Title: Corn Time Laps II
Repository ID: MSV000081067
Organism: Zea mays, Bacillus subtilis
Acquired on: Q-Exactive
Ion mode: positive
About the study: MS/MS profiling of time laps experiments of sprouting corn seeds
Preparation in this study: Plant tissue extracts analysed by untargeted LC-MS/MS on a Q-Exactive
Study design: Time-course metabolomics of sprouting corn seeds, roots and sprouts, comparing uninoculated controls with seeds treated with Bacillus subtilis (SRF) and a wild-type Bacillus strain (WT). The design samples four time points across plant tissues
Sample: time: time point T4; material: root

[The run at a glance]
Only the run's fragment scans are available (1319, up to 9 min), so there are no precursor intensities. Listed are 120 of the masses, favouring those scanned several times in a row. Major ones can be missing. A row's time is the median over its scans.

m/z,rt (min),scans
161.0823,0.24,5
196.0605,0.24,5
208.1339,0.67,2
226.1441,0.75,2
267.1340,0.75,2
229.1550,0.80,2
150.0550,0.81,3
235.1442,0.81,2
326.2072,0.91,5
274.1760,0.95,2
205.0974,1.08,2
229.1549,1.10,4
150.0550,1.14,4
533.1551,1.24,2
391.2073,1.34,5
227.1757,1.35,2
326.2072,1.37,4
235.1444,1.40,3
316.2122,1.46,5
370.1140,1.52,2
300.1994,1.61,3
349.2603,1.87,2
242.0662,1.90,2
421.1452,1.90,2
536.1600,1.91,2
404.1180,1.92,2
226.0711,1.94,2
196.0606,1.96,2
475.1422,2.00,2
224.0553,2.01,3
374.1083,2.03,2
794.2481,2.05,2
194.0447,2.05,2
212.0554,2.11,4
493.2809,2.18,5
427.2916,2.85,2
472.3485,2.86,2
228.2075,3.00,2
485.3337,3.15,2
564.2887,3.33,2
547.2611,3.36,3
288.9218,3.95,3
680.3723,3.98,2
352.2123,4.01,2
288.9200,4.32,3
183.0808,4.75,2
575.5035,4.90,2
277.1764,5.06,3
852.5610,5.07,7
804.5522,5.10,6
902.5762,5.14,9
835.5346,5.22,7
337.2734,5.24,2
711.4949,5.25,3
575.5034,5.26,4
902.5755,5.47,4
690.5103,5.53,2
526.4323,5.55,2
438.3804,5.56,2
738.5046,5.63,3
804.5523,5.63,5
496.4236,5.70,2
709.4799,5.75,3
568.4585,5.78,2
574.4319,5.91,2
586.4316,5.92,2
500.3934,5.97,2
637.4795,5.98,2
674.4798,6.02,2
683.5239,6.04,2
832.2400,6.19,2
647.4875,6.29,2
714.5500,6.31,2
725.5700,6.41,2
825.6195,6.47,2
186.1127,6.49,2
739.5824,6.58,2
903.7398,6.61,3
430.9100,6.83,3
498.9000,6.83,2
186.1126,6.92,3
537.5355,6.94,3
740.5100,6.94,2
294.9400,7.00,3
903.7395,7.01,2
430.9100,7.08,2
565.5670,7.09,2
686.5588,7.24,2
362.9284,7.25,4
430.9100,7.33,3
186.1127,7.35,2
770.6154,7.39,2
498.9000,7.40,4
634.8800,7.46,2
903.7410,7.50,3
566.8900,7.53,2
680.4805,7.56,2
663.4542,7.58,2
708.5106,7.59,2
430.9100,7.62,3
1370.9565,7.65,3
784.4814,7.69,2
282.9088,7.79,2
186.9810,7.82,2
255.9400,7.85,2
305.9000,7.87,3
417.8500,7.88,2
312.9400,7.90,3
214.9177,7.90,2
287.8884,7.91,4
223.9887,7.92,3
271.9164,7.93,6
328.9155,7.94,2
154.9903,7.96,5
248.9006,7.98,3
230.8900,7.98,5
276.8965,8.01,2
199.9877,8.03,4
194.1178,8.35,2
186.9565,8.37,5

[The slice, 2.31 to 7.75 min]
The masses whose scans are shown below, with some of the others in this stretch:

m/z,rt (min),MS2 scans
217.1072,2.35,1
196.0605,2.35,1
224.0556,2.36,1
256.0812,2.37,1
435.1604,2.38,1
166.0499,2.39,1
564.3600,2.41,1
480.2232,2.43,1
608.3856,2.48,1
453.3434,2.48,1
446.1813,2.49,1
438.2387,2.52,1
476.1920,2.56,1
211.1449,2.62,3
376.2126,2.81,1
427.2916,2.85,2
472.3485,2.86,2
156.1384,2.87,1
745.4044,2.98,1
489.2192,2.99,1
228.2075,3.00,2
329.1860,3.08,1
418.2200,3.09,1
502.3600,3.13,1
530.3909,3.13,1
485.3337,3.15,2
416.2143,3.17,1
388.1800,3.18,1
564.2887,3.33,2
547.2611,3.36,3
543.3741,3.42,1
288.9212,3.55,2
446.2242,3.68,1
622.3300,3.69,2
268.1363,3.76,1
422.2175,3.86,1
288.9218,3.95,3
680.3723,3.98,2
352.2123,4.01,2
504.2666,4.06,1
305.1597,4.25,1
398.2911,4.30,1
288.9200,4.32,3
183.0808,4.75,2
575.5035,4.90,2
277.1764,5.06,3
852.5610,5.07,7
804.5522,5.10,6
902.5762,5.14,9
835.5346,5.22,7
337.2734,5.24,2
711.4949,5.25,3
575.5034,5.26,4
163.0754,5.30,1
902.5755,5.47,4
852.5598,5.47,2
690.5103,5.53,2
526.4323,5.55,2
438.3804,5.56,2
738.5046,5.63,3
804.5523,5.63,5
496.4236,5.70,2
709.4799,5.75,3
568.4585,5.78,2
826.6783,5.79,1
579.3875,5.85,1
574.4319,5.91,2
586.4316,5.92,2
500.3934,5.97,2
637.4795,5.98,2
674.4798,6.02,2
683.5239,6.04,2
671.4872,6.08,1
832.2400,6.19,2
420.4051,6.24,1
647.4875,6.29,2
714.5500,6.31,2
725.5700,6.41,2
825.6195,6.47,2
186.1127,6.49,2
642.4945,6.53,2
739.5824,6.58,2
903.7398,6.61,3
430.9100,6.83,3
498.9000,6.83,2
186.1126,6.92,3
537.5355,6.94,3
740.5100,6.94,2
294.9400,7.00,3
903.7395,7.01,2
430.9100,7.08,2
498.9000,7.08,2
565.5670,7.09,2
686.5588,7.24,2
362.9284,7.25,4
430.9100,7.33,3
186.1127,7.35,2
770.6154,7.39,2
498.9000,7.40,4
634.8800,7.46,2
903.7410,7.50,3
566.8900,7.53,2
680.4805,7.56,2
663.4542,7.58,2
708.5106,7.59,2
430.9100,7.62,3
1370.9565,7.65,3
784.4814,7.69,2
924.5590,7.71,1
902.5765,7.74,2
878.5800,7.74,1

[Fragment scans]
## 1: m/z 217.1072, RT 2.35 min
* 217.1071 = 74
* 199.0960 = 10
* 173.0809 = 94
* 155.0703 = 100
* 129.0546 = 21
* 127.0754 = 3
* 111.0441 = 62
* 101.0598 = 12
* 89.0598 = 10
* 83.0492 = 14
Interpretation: Composition C10H17O5+; not identified further. Confidence 0.99.
Peak formulas, by exact mass: m/z 83.0492 C5H7O+ | m/z 89.0598 C4H9O2+ | m/z 101.0598 C5H9O2+ | m/z 111.0441 C6H7O2+ | m/z 129.0546 C6H9O3+ loss of C4H8O2 | m/z 155.0703 C8H11O3+ loss of C2H6O2 | m/z 173.0809 C8H13O4+ loss of C2H4O | m/z 199.0960 C10H15O4+ loss of H2O | m/z 217.1071 C10H17O5+ precursor

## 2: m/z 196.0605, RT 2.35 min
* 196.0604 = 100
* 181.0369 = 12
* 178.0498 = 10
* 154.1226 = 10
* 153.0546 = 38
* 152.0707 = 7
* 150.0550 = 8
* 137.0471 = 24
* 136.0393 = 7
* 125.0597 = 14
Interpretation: Composition C9H10NO4+; not identified further. Confidence 1.00.
Peak formulas, by exact mass: m/z 125.0597 C7H9O2+ loss of C2HNO2 | m/z 136.0393 C7H6NO2+ loss of C2H4O2 | m/z 137.0471 C7H7NO2+• | m/z 150.0550 C8H8NO2+ loss of CH2O2 | m/z 152.0707 C8H10NO2+ loss of CO2 | m/z 153.0546 C8H9O3+ loss of HNCO | m/z 178.0498 C9H8NO3+ loss of H2O | m/z 181.0369 C8H7NO4+• | m/z 196.0604 C9H10NO4+ precursor

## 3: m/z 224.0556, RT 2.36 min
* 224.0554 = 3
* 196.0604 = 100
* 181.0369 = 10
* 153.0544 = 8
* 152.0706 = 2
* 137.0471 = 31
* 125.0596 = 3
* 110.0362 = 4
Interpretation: Composition C10H10NO5+; not identified further. Confidence 0.99.
Peak formulas, by exact mass: m/z 137.0471 C7H7NO2+• | m/z 153.0544 C8H9O3+ loss of C2HNO2 | m/z 181.0369 C8H7NO4+• | m/z 196.0604 C9H10NO4+ loss of CO | m/z 224.0554 C10H10NO5+ precursor

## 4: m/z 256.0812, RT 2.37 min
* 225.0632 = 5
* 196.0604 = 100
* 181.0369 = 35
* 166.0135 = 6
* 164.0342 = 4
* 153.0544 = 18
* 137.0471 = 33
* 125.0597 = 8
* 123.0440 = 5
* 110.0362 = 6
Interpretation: C11H14NO6+; most likely C11H13NO6 as [M+H]+. No structure assigned. Confidence 0.98.
Peak formulas, by exact mass: m/z 123.0440 C7H7O2+ | m/z 125.0597 C7H9O2+ | m/z 137.0471 C7H7NO2+• | m/z 153.0544 C8H9O3+ | m/z 164.0342 C8H6NO3+ loss of C3H8O3 | m/z 166.0135 C7H4NO4+ loss of C4H10O2 | m/z 181.0369 C8H7NO4+• | m/z 196.0604 C9H10NO4+ loss of C2H4O2

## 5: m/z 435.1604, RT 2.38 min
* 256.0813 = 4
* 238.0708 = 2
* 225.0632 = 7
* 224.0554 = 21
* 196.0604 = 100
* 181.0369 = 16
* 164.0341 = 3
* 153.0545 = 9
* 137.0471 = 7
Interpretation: C17H27N2O11+; most likely C17H23NO11 as [M+NH4]+. No structure assigned. Confidence 0.95.
Peak formulas, by exact mass: m/z 153.0545 C8H9O3+ | m/z 181.0369 C8H7NO4+• | m/z 196.0604 C9H10NO4+ | m/z 224.0554 C10H10NO5+
Chance of each structure for C17H23NO11 [M+NH4]+: HDM2BOA-glucoside, COc1ccc2c(c1OC)OC(OC1OC(CO)C(O)C(O)C1O)C(=O)N2OC: 0.48 | something else: 0.52

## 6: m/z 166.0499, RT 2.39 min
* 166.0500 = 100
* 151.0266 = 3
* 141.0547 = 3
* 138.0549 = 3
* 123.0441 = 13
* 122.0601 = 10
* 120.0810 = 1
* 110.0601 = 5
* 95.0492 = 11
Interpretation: Formula C8H7NO3, ion [M+H]+. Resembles Coixol (COc1ccc2[nH]c(=O)oc2c1) but not peak for peak; possibly an isomer.
Peak formulas, by exact mass: m/z 95.0492 C6H7O+ loss of C2HNO2 | m/z 110.0601 C6H8NO+ loss of C2O2 | m/z 122.0601 C7H8NO+ loss of CO2 | m/z 123.0441 C7H7O2+ loss of HNCO | m/z 138.0549 C7H8NO2+ loss of CO | m/z 151.0266 C7H5NO3+• | m/z 166.0500 C8H8NO3+ precursor

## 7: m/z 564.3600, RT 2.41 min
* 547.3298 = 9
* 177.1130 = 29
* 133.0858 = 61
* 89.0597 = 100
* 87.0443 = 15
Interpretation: [M+NH4]+ of dodecaethylene glycol (C24H50O13); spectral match. O(CCO)CCOCCOCCOCCOCCOCCOCCOCCOCCOCCOCCO.
Peak formulas, by exact mass: m/z 87.0443 C4H7O2+ | m/z 89.0597 C4H9O2+ | m/z 133.0858 C6H13O3+ | m/z 177.1130 C8H17O4+

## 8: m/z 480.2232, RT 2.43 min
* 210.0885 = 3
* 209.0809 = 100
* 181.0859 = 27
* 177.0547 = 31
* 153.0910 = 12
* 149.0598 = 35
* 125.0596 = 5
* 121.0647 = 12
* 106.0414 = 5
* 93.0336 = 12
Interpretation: C24H34NO9+; most likely C24H30O9 as [M+NH4]+. No structure assigned. Confidence 0.97.
Peak formulas, by exact mass: m/z 93.0336 C6H5O+ | m/z 121.0647 C8H9O+ | m/z 125.0596 C7H9O2+ | m/z 149.0598 C9H9O2+ | m/z 153.0910 C9H13O2+ | m/z 177.0547 C10H9O3+ | m/z 181.0859 C10H13O3+ | m/z 209.0809 C11H13O4+

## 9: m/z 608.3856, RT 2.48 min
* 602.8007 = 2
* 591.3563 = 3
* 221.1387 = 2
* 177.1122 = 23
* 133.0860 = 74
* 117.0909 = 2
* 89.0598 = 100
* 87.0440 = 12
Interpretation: [M+NH4]+ of C26H54O14. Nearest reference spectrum HO-PEG13-OH, OCCOCCOCCOCCOCCOCCOCCOCCOCCOCCOCCOCCOCCO; the fit is partial, so an isomer is as likely.
Peak formulas, by exact mass: m/z 87.0440 C4H7O2+ | m/z 89.0598 C4H9O2+ | m/z 117.0909 C6H13O2+ | m/z 133.0860 C6H13O3+ | m/z 177.1122 C8H17O4+ | m/z 221.1387 C10H21O5+

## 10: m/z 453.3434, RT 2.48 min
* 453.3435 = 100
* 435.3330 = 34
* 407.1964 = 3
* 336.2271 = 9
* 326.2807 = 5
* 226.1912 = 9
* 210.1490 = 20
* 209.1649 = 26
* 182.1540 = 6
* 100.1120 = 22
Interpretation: Composition C24H45N4O4+; not identified further. Confidence 1.00.
Peak formulas, by exact mass: m/z 100.1120 C6H14N+ | m/z 182.1540 C11H20NO+ | m/z 209.1649 C12H21N2O+ | m/z 210.1490 C12H20NO2+ | m/z 226.1912 C12H24N3O+ | m/z 326.2807 C18H36N3O2+ | m/z 336.2271 C18H30N3O3+ | m/z 435.3330 C24H43N4O3+ loss of H2O | m/z 453.3435 C24H45N4O4+ precursor

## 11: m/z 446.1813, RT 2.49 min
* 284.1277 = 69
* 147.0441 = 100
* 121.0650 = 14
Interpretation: Composition C23H28NO8+; not identified further. Confidence 1.00.
Peak formulas, by exact mass: m/z 121.0650 C8H9O+ | m/z 147.0441 C9H7O2+ | m/z 284.1277 C17H18NO3+

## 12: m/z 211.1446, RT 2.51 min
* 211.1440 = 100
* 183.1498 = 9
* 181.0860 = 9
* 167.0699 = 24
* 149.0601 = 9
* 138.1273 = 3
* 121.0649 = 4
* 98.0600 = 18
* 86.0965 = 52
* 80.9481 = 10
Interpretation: Composition C11H19N2O2+; not identified further. Confidence 1.00. Class: Carboxylic acids and derivatives. Possibly formed in the source.
Peak formulas, by exact mass: m/z 86.0965 C5H12N+ | m/z 98.0600 C5H8NO+ | m/z 121.0649 C8H9O+ loss of C3H10N2O | m/z 138.1273 C9H16N+ loss of C2H3NO2 | m/z 183.1498 C10H19N2O+ loss of CO | m/z 211.1440 C11H19N2O2+ precursor

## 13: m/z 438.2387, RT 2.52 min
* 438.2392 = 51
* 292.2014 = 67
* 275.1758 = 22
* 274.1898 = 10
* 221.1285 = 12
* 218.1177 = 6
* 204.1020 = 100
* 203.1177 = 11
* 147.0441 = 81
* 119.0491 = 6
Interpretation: Tentative: Dicoumaroyl Spermidine (C25H31N3O4, [M+H]+), O=C(C=Cc1ccc(O)cc1)NCCCCNCCCNC(=O)C=Cc1ccc(O)cc1, or a close isomer. (Benzenoids / Benzene and substituted derivatives).
Peak formulas, by exact mass: m/z 119.0491 C8H7O+ | m/z 147.0441 C9H7O2+ | m/z 203.1177 C12H15N2O+ | m/z 204.1020 C12H14NO2+ | m/z 221.1285 C12H17N2O2+ | m/z 275.1758 C16H23N2O2+ | m/z 292.2014 C16H26N3O2+ | m/z 438.2392 C25H32N3O4+ precursor

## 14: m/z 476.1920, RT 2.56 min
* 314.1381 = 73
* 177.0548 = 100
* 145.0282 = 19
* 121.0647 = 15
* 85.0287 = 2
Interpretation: C24H30NO9+; most likely C24H29NO9 as [M+H]+. No structure assigned. Confidence 1.00.
Peak formulas, by exact mass: m/z 121.0647 C8H9O+ | m/z 145.0282 C9H5O2+ | m/z 177.0548 C10H9O3+ | m/z 314.1381 C18H20NO4+
Chance of each structure for C24H29NO9 [M+H]+: COc1cc(C=CC(=O)NCCc2ccc(O)cc2)ccc1OC1OC(CO)C(O)C(O)C1O: 0.47 | N-feruloyl tyramine-4-O-glucoside, COc1cc(C=CC(=O)NCCc2ccc(OC3OC(CO)C(O)C(O)C3O)cc2)ccc1O: 0.30 | something else: 0.23

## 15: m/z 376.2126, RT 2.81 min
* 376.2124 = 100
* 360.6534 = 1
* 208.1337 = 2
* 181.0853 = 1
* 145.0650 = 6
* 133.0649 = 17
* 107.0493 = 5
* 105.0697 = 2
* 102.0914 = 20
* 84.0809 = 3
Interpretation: C21H30NO5+; most likely C21H29NO5 as [M+H]+. No structure assigned. Confidence 0.97.
Peak formulas, by exact mass: m/z 84.0809 C5H10N+ | m/z 102.0914 C5H12NO+ | m/z 105.0697 C8H9+ | m/z 107.0493 C7H7O+ | m/z 133.0649 C9H9O+ | m/z 145.0650 C10H9O+ | m/z 181.0853 C10H13O3+ | m/z 208.1337 C12H18NO2+ | m/z 376.2124 C21H30NO5+ precursor
Chance of each structure for C21H29NO5 [M+H]+: CCNCC(O)COc1ccc(COCC(O)COc2ccccc2)cc1 (in silico): 0.04 | CCNCC(O)COc1ccc(Cc2ccc(OCC(O)CO)cc2)cc1 (in silico): 0.03 | CN(C)CC(O)COc1ccc(Cc2ccc(OCC(O)CO)cc2)cc1 (in silico): 0.03 | something else: 0.90

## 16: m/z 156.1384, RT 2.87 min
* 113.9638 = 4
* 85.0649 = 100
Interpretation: Composition C9H18NO+; not identified further. Confidence 0.98.
Peak formulas, by exact mass: m/z 85.0649 C5H9O+ loss of C4H9N

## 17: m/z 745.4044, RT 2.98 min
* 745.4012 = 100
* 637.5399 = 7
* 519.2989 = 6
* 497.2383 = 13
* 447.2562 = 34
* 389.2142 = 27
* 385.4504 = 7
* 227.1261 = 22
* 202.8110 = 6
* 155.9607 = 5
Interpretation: Ranked ion formulas (unconfirmed): C41H58N2NaO9+, score 0.11.

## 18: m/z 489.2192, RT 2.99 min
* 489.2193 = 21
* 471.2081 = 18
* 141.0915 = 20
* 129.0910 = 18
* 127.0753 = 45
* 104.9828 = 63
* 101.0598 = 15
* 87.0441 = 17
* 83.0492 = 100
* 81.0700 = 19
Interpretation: Ranked ion formulas (unconfirmed): C20H41O9S2+, score 0.86. The first would be C20H40O9S2 as [M+H]+. Under C20H41O9S2+: fragments: 471.2081 C20H39O8S2+, 141.0915 C8H13O2+, 129.0910 C7H13O2+, 127.0753 C7H11O2+, 101.0598 C5H9O2+, 87.0441 C4H7O2+, 83.0492 C5H7O+, 81.0700 C6H9+. Neutral losses: H2O to 471.2081.

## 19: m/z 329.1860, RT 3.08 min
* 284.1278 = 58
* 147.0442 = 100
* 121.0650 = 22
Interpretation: Composition C19H25N2O3+; not identified further. Confidence 0.99.
Peak formulas, by exact mass: m/z 121.0650 C8H9O+ | m/z 147.0442 C9H7O2+ | m/z 284.1278 C17H18NO3+ loss of C2H7N

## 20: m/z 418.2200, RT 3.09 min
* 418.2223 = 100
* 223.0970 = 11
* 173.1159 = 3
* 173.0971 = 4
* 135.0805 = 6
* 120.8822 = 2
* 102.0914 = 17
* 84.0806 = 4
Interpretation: By mass alone: 135.0805 C9H11O+, 102.0914 C5H12NO+, 84.0806 C5H10N+. Possible markers: 84.0806 (lysine or pipecolate immonium).

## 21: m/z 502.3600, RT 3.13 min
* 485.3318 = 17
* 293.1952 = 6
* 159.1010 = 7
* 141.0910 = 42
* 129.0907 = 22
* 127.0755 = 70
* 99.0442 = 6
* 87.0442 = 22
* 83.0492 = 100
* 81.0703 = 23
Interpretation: C23H52NO10+; most likely C23H48O10 as [M+NH4]+. No structure assigned. Confidence 0.97.
Peak formulas, by exact mass: m/z 81.0703 C6H9+ | m/z 83.0492 C5H7O+ | m/z 87.0442 C4H7O2+ | m/z 99.0442 C5H7O2+ | m/z 127.0755 C7H11O2+ | m/z 129.0907 C7H13O2+ | m/z 141.0910 C8H13O2+ | m/z 159.1010 C8H15O3+ | m/z 485.3318 C23H49O10+ loss of NH3

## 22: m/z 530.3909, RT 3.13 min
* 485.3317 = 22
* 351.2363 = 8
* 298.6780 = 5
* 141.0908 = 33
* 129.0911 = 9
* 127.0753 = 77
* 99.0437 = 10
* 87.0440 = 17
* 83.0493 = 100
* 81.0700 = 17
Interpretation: C25H56NO10+; most likely C25H52O10 as [M+NH4]+. No structure assigned. Confidence 0.76.
Peak formulas, by exact mass: m/z 81.0700 C6H9+ | m/z 83.0493 C5H7O+ | m/z 87.0440 C4H7O2+ | m/z 99.0437 C5H7O2+ | m/z 127.0753 C7H11O2+ | m/z 129.0911 C7H13O2+ | m/z 141.0908 C8H13O2+ | m/z 485.3317 C23H49O10+ loss of C2H7N

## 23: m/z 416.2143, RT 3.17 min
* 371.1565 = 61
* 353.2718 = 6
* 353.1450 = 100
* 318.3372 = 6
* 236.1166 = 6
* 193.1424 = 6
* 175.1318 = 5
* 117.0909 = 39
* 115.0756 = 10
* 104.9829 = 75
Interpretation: Tentative composition C20H31N3NaO5+. A better scan would help confirm this. Confidence 0.53.
Peak formulas, by exact mass: m/z 104.9829 C3NNaO2+• | m/z 115.0756 C6H11O2+ | m/z 117.0909 C6H13O2+ | m/z 236.1166 C13H15N3Na+ | m/z 371.1565 C18H24N2NaO5+ loss of C2H7N

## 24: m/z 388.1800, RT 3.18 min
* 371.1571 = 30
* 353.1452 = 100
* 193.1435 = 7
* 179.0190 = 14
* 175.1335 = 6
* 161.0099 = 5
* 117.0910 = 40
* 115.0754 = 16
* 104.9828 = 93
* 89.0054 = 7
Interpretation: By mass alone: 117.0910 C6H13O2+, 115.0754 C6H11O2+.

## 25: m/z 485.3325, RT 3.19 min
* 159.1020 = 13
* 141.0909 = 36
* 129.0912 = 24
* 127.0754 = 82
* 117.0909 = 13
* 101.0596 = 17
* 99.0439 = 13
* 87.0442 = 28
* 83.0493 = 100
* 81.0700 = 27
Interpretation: Appears at about the same time as scan 21, and the two masses fit one molecule, C23H48O10, as [M+NH4]+ there and [M+H]+ here. The ion is then C23H49O10+.
Peak formulas, by exact mass: m/z 81.0700 C6H9+ | m/z 83.0493 C5H7O+ | m/z 87.0442 C4H7O2+ | m/z 99.0439 C5H7O2+ | m/z 101.0596 C5H9O2+ | m/z 117.0909 C6H13O2+ | m/z 127.0754 C7H11O2+ | m/z 129.0912 C7H13O2+ | m/z 141.0909 C8H13O2+ | m/z 159.1020 C8H15O3+

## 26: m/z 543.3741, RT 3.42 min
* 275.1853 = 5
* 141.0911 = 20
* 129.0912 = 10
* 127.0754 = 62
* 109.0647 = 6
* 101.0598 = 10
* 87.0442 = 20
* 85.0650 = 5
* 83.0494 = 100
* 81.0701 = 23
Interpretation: Tentative composition C26H55O11+. Confidence 0.76.
Peak formulas, by exact mass: m/z 81.0701 C6H9+ | m/z 83.0494 C5H7O+ | m/z 85.0650 C5H9O+ | m/z 87.0442 C4H7O2+ | m/z 101.0598 C5H9O2+ | m/z 109.0647 C7H9O+ | m/z 127.0754 C7H11O2+ | m/z 129.0912 C7H13O2+ | m/z 141.0911 C8H13O2+ | m/z 275.1853 C14H27O5+

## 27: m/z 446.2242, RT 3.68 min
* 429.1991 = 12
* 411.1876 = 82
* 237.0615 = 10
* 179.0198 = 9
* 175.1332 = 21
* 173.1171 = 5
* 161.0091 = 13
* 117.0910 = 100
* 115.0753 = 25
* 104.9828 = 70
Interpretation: Tentative composition C18H40NO7S2+. Confidence 0.79.
Peak formulas, by exact mass: m/z 115.0753 C6H11O2+ | m/z 117.0910 C6H13O2+ | m/z 173.1171 C9H17O3+ | m/z 175.1332 C9H19O3+ | m/z 179.0198 C6H11O2S2+ | m/z 237.0615 C9H17O3S2+ | m/z 411.1876 C18H35O6S2+ loss of H2O + NH3 | m/z 429.1991 C18H37O7S2+ loss of NH3

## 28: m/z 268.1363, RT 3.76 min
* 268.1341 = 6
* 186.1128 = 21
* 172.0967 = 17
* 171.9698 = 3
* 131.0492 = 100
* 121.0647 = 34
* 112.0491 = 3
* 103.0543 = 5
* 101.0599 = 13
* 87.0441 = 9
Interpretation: Ranked ion formulas (unconfirmed): C14H22NO2S+, score 0.26. By mass alone: 121.0647 C8H9O+, 103.0543 C8H7+, 101.0599 C5H9O2+, 87.0441 C4H7O2+.

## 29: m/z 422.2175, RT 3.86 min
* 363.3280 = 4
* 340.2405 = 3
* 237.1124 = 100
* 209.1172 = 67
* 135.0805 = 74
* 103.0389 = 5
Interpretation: C22H32NO7+; most likely C22H28O7 as [M+NH4]+. No structure assigned. Confidence 0.95. Class: Benzene and substituted derivatives.
Peak formulas, by exact mass: m/z 103.0389 C4H7O3+ | m/z 135.0805 C9H11O+ | m/z 209.1172 C12H17O3+ | m/z 237.1124 C13H17O4+
Chance of each structure for C22H28O7 [M+NH4]+: CC(C)(c1ccc(OCC(O)CO)cc1)c1ccc(OCC(O)COC=O)cc1 (in silico): 0.19 | CC(C)(c1ccc(OCC(O)CO)cc1)c1ccc(OCC(CO)OC=O)cc1 (in silico): 0.03 | something else: 0.78

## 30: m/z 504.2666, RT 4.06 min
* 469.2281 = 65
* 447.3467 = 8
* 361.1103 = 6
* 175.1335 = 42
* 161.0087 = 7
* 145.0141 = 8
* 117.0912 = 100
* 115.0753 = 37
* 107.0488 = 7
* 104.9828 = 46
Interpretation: Tentative composition C21H46NO8S2+. Confidence 0.89.
Peak formulas, by exact mass: m/z 107.0488 C7H7O+ | m/z 115.0753 C6H11O2+ | m/z 117.0912 C6H13O2+ | m/z 175.1335 C9H19O3+ | m/z 469.2281 C21H41O7S2+ loss of H2O + NH3

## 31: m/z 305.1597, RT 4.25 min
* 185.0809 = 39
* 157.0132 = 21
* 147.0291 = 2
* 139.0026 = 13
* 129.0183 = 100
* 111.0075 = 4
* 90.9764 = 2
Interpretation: [M+H]+ of C14H24O7; a weak lead is 5-butoxy-3-butoxycarbonyl-3-hydroxy-5-oxopentanoic acid, CCCCOC(=O)CC(O)(CC(=O)O)C(=O)OCCCC or something close to it. Confidence 0.52. Class: Carboxylic acids and derivatives.
Peak formulas, by exact mass: m/z 111.0075 C5H3O3+ | m/z 129.0183 C5H5O4+ | m/z 157.0132 C6H5O5+ | m/z 185.0809 C9H13O4+
Chance of each structure for C14H24O7 [M+H]+: 5-butoxy-3-butoxycarbonyl-3-hydroxy-5-oxopentanoic acid, CCCCOC(=O)CC(O)(CC(=O)O)C(=O)OCCCC: 0.36 | 1,3-Dibutyl citrate, CCCCOC(=O)CC(O)(CC(=O)OCCCC)C(=O)O: 0.22 | CCCCOC(=O)CC(O)(CC(=O)OCC)C(=O)OCC: 0.03 | something else: 0.39

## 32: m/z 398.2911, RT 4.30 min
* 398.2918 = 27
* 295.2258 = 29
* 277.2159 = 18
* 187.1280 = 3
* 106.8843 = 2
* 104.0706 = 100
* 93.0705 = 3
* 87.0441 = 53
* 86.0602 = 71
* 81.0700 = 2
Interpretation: Level 3: related to the [M+H-H2O]+ ion of 3-hydroxyhexadecanoyl GABA, CCCCCCCCCCCCCC(O)CC(=O)NCCCC(=O)O, with +C2H2O2 (+58.0055 Da). Ion formula C22H40NO5+. The link is tentative.
Peak formulas, by exact mass: m/z 81.0700 C6H9+ | m/z 86.0602 C4H8NO+ | m/z 87.0441 C4H7O2+ | m/z 93.0705 C7H9+ | m/z 104.0706 C4H10NO2+ | m/z 277.2159 C18H29O2+ | m/z 295.2258 C18H31O3+ | m/z 398.2918 C22H40NO5+ precursor

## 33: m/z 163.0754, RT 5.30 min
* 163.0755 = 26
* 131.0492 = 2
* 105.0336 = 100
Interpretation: Composition C10H11O2+; not identified further. Confidence 1.00.
Peak formulas, by exact mass: m/z 105.0336 C7H5O+ loss of C3H6O | m/z 163.0755 C10H11O2+ precursor
Chance of each structure for C10H10O2 [M+H]+: Allyl benzoate, C=CCOC(=O)c1ccccc1: 0.29 | Benzoylacetone, CC(=O)CC(=O)c1ccccc1: 0.05 | something else: 0.66

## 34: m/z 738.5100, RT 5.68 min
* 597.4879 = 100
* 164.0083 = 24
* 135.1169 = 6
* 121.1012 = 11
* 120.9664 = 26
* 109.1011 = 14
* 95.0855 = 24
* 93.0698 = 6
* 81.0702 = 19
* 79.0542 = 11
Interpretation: Fragments are those of a phosphatidylethanolamine. Mass fits PE 36:5, C41H72NO8P, as [M+H]+.
Peak formulas, by exact mass: m/z 79.0542 C6H7+ | m/z 81.0702 C6H9+ | m/z 93.0698 C7H9+ | m/z 95.0855 C7H11+ | m/z 109.1011 C8H13+ | m/z 121.1012 C9H13+ | m/z 135.1169 C10H15+ | m/z 597.4879 C39H65O4+

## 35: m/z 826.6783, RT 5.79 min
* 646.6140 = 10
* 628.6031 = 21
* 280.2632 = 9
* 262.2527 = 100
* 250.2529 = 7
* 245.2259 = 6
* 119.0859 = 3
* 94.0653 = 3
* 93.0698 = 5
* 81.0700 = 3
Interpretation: C48H92NO9+; most likely C48H91NO9 as [M+H]+. No structure assigned. Confidence 0.95. Class: Sphingolipids.
Peak formulas, by exact mass: m/z 93.0698 C7H9+ | m/z 245.2259 C18H29+ | m/z 250.2529 C17H32N+ | m/z 262.2527 C18H32N+ | m/z 280.2632 C18H34NO+ | m/z 628.6031 C42H78NO2+ | m/z 646.6140 C42H80NO3+

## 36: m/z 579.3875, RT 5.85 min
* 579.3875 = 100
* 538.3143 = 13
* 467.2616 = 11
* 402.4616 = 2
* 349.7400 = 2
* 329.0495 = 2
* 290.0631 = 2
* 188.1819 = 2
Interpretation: Composition C31H56NaO8+; not identified further. Another ion of the same compound would help confirm this.

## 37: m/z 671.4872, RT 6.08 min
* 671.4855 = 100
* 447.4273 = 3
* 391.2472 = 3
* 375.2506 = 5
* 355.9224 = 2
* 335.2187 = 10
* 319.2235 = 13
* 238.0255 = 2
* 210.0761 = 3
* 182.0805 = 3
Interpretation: Composition C39H68NaO7+; not identified further. Confidence 0.91.
Peak formulas, by exact mass: m/z 319.2235 C18H32NaO3+ | m/z 335.2187 C18H32NaO4+ | m/z 375.2506 C21H36NaO4+ | m/z 671.4855 C39H68NaO7+ precursor

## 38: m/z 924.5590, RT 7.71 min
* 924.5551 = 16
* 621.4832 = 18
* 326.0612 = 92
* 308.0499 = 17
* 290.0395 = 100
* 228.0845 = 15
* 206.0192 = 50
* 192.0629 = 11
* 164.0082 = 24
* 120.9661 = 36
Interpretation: C47H84NNaO13P+; most likely C47H84NO13P as [M+Na]+. No structure assigned. Confidence 0.95. Class: Glycerophospholipids.
Peak formulas, by exact mass: m/z 164.0082 C2H8NNaO4P+ | m/z 192.0629 C8H11NNaO3+ | m/z 206.0192 C4H10NNaO5P+ | m/z 228.0845 C8H15NNaO5+ | m/z 290.0395 C8H14NNaO7P+ | m/z 924.5551 C47H84NNaO13P+ precursor
Chance of each structure for C47H84NO13P [M+Na]+: CCCCCC=CCC=CCC=CCC=CCCCC(=O)OC(COC(=O)CCCCCCCCCCCCCCC)COP(=O)(O)OCCNCC1(O)OCC(O)C(O)C1O: 0.09 | CCCCCC=CCC=CCCCCCCCC(=O)OCC(COP(=O)(O)OCCNCC1(O)OCC(O)C(O)C1O)OC(=O)CCCCCCCC=CCC=CCCCCC (in silico): 0.05 | something else: 0.86

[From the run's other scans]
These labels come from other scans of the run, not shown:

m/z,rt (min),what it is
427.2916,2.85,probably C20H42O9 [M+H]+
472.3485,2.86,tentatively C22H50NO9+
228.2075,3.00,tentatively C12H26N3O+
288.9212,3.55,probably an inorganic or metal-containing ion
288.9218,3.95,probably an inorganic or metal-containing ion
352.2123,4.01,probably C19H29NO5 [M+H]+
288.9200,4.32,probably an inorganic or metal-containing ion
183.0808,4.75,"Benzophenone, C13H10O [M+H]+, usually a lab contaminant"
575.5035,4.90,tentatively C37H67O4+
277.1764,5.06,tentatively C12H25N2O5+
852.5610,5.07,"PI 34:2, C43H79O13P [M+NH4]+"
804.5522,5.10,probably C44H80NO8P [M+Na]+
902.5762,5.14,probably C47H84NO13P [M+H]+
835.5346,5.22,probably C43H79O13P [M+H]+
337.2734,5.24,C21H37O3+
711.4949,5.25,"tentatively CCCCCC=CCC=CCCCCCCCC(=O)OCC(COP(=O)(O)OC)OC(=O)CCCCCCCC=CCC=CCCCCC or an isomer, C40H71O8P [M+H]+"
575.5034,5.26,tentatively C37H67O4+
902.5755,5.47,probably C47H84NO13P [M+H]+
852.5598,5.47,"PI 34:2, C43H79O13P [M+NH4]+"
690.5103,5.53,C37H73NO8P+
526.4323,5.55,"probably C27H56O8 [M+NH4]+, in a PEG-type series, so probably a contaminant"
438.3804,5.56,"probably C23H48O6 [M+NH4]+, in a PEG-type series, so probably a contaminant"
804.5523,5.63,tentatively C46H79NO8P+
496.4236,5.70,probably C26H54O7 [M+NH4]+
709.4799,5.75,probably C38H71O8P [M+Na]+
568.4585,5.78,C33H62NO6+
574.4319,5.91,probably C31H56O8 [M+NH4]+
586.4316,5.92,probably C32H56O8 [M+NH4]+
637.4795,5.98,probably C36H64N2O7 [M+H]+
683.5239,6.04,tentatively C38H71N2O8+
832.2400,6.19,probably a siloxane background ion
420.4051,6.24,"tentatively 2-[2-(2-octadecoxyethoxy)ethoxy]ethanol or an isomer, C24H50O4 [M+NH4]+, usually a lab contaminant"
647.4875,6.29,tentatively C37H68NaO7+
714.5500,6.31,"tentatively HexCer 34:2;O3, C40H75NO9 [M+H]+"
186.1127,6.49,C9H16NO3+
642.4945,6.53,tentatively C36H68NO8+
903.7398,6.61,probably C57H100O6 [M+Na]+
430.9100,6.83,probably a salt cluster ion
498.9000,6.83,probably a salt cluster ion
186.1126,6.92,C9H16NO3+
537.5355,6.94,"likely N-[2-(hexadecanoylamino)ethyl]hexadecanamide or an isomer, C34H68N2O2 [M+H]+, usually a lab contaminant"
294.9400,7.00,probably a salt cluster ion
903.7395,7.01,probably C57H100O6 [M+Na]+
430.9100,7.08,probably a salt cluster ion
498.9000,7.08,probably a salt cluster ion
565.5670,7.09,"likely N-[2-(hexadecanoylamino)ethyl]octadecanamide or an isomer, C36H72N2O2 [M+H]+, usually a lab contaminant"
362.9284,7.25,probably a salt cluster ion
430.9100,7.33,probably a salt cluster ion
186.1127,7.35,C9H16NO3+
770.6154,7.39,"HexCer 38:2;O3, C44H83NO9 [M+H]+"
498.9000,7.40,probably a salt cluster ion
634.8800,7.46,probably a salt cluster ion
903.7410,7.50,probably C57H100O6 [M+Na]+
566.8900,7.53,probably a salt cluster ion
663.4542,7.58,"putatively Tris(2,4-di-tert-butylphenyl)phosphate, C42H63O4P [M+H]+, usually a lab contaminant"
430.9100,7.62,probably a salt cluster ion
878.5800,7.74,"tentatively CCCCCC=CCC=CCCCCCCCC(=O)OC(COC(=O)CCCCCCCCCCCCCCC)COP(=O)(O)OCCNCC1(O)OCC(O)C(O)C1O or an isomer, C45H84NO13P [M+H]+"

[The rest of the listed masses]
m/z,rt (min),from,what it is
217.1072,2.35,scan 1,C10H17O5+
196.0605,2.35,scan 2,C9H10NO4+
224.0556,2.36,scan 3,C10H10NO5+
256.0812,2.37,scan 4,probably C11H13NO6 [M+H]+
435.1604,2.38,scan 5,probably C17H23NO11 [M+NH4]+
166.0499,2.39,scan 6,"tentatively Coixol or an isomer, C8H7NO3 [M+H]+"
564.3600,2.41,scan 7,"putatively dodecaethylene glycol, C24H50O13 [M+NH4]+, usually a lab contaminant"
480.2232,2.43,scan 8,probably C24H30O9 [M+NH4]+
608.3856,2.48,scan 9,"tentatively HO-PEG13-OH or an isomer, C26H54O14 [M+NH4]+, usually a lab contaminant"
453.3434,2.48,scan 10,C24H45N4O4+
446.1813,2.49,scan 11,C23H28NO8+
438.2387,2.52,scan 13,"tentatively Dicoumaroyl Spermidine or an isomer, C25H31N3O4 [M+H]+"
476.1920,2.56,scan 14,probably C24H29NO9 [M+H]+
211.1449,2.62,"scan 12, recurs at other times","C11H19N2O2+ (perhaps background, or a peak's tail)"
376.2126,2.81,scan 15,probably C21H29NO5 [M+H]+
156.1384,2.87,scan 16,C9H18NO+
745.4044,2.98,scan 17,not assigned
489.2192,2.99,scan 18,not assigned
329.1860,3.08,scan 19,C19H25N2O3+
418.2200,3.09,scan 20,not assigned
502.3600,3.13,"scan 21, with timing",probably [M+NH4]+ of the molecule that gives 485.3337 (C23H48O10)
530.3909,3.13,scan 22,probably C25H52O10 [M+NH4]+
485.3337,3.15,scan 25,probably C23H48O10 [M+H]+
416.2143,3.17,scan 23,tentatively C20H31N3NaO5+
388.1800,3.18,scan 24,not assigned
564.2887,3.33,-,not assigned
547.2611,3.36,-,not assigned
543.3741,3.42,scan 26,tentatively C26H55O11+
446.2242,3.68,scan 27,tentatively C18H40NO7S2+
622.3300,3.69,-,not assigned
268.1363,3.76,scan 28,not assigned
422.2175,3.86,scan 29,probably C22H28O7 [M+NH4]+
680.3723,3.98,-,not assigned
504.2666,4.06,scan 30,tentatively C21H46NO8S2+
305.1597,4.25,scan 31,"tentatively 5-butoxy-3-butoxycarbonyl-3-hydroxy-5-oxopentanoic acid or an isomer, C14H24O7 [M+H]+"
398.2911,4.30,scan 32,C22H40NO5+
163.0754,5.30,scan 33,C10H11O2+
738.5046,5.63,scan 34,"PE 36:5, C41H72NO8P [M+H]+"
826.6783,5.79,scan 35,probably C48H91NO9 [M+H]+
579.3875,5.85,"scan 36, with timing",probably [M+Na]+ of the molecule that gives 574.4319 (C31H56O8)
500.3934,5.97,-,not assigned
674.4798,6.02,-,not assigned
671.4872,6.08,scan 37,C39H68NaO7+
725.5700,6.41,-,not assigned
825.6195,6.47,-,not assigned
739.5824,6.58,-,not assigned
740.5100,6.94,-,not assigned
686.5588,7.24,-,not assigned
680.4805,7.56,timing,"probably [M+NH4]+ of the molecule that gives 663.4542 (putatively Tris(2,4-di-tert-butylphenyl)phosphate), usually a lab contaminant"
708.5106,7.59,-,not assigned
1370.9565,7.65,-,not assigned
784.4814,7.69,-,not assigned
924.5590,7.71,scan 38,probably C47H84NO13P [M+Na]+
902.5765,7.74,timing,probably [M+H]+ of the molecule that gives 924.5590 (C47H84NO13P)

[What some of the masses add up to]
- At 3.15 min, 2 masses probably come from one molecule, C23H48O10: 485.3337 [M+H]+ and 502.3600 [M+NH4]+.
- At 5.91 min, 2 masses probably come from one molecule, C31H56O8: 574.4319 [M+NH4]+ and 579.3875 [M+Na]+.
- At 7.58 min, 2 masses probably come from one molecule, putatively Tris(2,4-di-tert-butylphenyl)phosphate (C42H63O4P), usually a lab contaminant: 663.4542 [M+H]+ and 680.4805 [M+NH4]+.
- At 7.71 min, 2 masses probably come from one molecule, C47H84NO13P: 924.5590 [M+Na]+ and 902.5765 [M+H]+.